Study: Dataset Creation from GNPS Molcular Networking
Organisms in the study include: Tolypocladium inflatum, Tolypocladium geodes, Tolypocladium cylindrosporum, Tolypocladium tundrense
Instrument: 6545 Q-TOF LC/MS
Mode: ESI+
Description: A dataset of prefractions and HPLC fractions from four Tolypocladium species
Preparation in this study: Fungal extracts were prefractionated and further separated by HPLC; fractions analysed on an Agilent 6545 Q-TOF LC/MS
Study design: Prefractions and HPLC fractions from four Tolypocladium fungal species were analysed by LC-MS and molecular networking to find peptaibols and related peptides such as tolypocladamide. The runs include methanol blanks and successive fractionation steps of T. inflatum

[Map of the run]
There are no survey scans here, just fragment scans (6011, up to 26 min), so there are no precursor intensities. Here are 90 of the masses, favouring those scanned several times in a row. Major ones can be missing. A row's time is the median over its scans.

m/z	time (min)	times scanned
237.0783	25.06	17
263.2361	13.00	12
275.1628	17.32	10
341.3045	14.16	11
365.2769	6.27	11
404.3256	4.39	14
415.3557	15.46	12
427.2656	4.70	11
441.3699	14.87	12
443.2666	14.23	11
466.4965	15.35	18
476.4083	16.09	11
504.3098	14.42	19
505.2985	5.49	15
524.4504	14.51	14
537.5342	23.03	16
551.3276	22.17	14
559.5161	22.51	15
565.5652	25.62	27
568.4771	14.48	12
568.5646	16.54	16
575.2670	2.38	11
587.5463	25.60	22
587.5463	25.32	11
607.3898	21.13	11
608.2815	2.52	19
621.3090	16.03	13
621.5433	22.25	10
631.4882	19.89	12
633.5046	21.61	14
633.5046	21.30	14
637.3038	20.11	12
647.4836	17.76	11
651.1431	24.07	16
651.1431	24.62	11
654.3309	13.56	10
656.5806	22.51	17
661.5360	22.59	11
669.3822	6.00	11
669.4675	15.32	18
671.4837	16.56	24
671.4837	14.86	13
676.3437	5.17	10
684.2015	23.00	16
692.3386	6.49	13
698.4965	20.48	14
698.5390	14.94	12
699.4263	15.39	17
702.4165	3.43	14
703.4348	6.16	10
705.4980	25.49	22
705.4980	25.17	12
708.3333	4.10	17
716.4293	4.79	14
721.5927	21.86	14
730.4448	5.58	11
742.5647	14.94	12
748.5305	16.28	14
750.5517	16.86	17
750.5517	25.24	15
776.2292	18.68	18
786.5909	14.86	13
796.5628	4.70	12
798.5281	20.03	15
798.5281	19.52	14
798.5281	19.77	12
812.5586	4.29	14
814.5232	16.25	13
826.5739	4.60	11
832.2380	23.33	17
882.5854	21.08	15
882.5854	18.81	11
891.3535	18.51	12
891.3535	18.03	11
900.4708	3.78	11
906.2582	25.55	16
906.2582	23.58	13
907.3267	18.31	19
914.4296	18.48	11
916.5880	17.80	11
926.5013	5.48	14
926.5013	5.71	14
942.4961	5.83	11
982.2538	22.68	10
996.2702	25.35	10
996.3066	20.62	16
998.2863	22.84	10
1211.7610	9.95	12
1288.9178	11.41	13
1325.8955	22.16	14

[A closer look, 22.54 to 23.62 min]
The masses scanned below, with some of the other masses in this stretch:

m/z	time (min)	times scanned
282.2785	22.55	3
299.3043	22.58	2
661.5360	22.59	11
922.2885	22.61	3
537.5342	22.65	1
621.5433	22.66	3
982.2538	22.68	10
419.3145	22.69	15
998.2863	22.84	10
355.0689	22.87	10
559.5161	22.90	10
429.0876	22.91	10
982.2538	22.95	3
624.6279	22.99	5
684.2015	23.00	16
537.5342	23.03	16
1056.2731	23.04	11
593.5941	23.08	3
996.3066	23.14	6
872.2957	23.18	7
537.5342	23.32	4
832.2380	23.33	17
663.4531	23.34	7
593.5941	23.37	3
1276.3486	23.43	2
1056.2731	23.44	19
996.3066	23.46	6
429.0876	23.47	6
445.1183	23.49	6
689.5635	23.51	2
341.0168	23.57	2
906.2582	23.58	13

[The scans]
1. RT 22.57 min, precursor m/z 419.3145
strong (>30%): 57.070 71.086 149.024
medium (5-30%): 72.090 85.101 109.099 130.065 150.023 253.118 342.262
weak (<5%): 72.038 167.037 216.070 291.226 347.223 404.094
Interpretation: Candidate ion formulas, none certain: C26H43O4+ 0.77. If C26H43O4+: fragments: 347.223 C21H31O4+, 149.024 C8H5O3+, 85.101 C6H13+, 71.086 C5H11+, 57.070 C4H9+. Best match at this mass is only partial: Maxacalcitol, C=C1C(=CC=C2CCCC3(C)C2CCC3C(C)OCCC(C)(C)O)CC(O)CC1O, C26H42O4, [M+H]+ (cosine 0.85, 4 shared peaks).

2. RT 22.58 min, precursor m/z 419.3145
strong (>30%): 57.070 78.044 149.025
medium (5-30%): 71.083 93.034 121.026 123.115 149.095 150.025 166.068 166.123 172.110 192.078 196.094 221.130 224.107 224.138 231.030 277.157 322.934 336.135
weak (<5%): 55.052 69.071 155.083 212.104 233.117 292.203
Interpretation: C26H43O4+; most likely C26H42O4 as [M+H]+. No structure assigned. Some main peaks are unassigned, so the spectrum may be mixed.

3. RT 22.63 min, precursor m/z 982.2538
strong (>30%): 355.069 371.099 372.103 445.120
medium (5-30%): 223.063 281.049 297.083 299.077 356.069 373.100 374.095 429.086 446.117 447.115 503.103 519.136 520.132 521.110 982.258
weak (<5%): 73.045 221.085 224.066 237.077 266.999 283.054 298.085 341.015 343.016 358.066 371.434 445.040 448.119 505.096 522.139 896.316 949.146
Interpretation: Reads as siloxane background ion. This scan alone may not settle the call.

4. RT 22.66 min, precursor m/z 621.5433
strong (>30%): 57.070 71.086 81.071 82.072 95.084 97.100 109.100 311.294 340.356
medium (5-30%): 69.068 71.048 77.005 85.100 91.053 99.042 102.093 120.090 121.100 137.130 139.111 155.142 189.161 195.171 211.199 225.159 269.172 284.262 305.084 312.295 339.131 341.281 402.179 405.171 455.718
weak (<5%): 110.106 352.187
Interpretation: Composition C39H73O5+; not identified further.

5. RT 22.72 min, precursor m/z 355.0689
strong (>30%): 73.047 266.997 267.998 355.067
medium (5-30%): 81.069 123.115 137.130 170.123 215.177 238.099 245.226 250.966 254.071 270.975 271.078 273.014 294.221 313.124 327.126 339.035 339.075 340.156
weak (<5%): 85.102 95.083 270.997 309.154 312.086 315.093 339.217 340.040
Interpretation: Reads as siloxane background ion. This scan alone may not settle the call.

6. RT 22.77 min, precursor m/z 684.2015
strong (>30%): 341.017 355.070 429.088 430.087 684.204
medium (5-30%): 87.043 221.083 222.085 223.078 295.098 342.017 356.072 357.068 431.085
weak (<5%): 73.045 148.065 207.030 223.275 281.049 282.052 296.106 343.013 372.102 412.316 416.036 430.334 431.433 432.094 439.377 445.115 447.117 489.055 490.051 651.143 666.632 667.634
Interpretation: Reads as siloxane background ion.

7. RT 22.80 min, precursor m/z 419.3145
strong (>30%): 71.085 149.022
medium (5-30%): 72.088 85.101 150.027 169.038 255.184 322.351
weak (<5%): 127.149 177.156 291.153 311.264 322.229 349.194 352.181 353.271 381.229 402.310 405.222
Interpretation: C26H43O4+; most likely C26H42O4 as [M+H]+. No structure assigned. Likely class: Benzene and substituted derivatives. This scan alone may not settle the call.
Candidates for C26H42O4 [M+H]+, with the chance of each: Diisononyl phthalate, CC(C)CCCCCCOC(=O)c1ccccc1C(=O)OCCCCCCC(C)C: 10%; Octyl decyl phthalate, CCCCCCCCCCOC(=O)c1ccccc1C(=O)OCCCCCCCC: 5%; CC(C)CCCCCCCCCCCOC(=O)c1ccccc1C(=O)OCC(C)C: 5%; CC(C)CCCCCCCOC(=O)c1ccccc1C(=O)OCCCCCC(C)C: 5%; not listed: 75%
Peak assignments: 71.085 C5H11+; 85.101 C6H13+; 149.022 C8H5O3+

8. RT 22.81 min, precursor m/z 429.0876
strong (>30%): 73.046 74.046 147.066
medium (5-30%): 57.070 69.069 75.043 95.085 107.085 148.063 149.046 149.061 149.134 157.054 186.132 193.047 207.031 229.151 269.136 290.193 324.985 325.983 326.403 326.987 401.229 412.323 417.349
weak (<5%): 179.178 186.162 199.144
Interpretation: Reads as siloxane background ion. This scan alone may not settle the call.

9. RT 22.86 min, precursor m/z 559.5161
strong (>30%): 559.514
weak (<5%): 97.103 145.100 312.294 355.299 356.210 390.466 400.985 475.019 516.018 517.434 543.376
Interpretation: Composition C34H68N2NaO2+; not identified further. This ion alone may not settle the call.

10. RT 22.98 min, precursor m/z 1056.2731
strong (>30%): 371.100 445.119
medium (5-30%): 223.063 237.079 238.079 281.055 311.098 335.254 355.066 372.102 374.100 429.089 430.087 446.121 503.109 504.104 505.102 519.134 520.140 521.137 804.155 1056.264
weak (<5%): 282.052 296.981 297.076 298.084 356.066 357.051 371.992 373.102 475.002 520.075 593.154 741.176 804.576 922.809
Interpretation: Reads as siloxane background ion. This scan alone may not settle the call.

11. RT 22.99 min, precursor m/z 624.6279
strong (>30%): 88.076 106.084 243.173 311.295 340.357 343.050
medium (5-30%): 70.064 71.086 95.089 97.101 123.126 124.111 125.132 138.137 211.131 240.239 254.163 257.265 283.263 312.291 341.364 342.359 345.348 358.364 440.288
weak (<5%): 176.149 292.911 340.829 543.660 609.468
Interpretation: C40H82NO3+; most likely C40H81NO3 as [M+H]+. No structure assigned.
Candidates for C40H81NO3 [M+H]+, with the chance of each: 2-[2-hydroxyethyl(octadecyl)amino]ethyl octadecanoate, CCCCCCCCCCCCCCCCCCN(CCO)CCOC(=O)CCCCCCCCCCCCCCCCC: 20%; not listed: 80%
Peak assignments: 70.064 C4H8N+; 71.086 C5H11+; 88.076 C4H10NO+; 97.101 C7H13+; 124.111 C8H14N+; 125.132 C9H17+; 283.263 C18H35O2+; 311.295 C20H39O2+; 340.357 C22H46NO+

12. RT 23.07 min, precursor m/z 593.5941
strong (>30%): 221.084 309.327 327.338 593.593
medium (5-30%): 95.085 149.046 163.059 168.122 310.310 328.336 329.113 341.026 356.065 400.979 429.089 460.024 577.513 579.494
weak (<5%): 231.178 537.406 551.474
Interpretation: Composition C38H77N2O2+; not identified further. This scan alone may not settle the call.

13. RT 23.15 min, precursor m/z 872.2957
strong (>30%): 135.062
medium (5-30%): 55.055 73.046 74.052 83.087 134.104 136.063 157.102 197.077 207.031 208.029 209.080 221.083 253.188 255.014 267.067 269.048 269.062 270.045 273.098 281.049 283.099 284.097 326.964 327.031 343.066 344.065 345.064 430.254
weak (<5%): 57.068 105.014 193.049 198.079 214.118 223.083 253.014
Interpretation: Small ions: 157.102 C12H13+, 55.055 C4H7+. No confident formula. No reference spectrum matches.

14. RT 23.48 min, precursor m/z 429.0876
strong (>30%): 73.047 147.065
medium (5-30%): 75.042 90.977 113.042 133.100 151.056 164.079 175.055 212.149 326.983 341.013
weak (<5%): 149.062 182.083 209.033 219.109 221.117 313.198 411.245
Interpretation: Reads as siloxane background ion. This scan alone may not settle the call.

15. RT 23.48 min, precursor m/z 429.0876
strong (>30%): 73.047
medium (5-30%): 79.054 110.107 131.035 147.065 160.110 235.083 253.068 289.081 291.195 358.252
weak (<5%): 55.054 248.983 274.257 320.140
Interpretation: Reads as siloxane background ion. This scan alone may not settle the call.

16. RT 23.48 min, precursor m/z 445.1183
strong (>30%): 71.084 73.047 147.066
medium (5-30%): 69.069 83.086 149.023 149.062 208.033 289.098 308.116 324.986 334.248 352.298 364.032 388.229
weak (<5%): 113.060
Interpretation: Small ions: 83.086 C6H11+, 69.069 C5H9+. No confident formula. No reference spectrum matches.

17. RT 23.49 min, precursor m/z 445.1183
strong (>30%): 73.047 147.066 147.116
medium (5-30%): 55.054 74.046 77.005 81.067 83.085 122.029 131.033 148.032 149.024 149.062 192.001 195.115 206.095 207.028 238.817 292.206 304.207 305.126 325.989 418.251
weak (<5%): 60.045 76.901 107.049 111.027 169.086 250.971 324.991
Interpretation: Small ions: 147.116 C11H15+, 83.085 C6H11+, 55.054 C4H7+. No confident formula. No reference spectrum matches.

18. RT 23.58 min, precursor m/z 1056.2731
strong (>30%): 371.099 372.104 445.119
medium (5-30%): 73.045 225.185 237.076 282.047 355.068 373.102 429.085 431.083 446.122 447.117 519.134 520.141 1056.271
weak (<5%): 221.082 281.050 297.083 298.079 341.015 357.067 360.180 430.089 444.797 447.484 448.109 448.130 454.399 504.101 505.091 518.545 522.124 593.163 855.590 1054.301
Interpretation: Reads as siloxane background ion. This scan alone may not settle the call.

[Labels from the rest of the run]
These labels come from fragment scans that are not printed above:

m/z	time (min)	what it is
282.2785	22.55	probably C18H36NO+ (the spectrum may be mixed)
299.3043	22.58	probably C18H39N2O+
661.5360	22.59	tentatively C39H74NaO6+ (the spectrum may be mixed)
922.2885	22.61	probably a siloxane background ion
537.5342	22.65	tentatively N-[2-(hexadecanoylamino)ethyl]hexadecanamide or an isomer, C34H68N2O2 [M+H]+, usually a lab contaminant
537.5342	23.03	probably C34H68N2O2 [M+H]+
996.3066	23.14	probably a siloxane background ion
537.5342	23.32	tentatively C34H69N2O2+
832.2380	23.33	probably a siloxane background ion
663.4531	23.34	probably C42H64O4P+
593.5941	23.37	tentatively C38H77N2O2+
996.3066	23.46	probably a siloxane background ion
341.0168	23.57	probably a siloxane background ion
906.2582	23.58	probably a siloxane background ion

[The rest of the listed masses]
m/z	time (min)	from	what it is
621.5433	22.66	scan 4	probably C39H73O5+
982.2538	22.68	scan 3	probably a siloxane background ion
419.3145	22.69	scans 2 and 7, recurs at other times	probably C26H42O4 [M+H]+ (the spectrum may be mixed) (perhaps background, or a peak's tail)
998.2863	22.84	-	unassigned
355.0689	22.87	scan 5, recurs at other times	probably a siloxane background ion (perhaps background, or a peak's tail)
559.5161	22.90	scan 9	probably C34H68N2NaO2+
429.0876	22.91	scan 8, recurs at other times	probably a siloxane background ion (perhaps background, or a peak's tail)
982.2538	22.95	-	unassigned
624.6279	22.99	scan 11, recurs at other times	probably C40H81NO3 [M+H]+ (perhaps background, or a peak's tail)
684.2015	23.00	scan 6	probably a siloxane background ion
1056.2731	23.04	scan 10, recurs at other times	probably a siloxane background ion (perhaps background, or a peak's tail)
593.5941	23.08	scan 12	probably C38H77N2O2+
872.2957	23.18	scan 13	unassigned
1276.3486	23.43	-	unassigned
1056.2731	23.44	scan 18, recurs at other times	probably a siloxane background ion (perhaps background, or a peak's tail)
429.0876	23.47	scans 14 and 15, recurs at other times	probably a siloxane background ion (perhaps background, or a peak's tail)
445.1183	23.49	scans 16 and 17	unassigned
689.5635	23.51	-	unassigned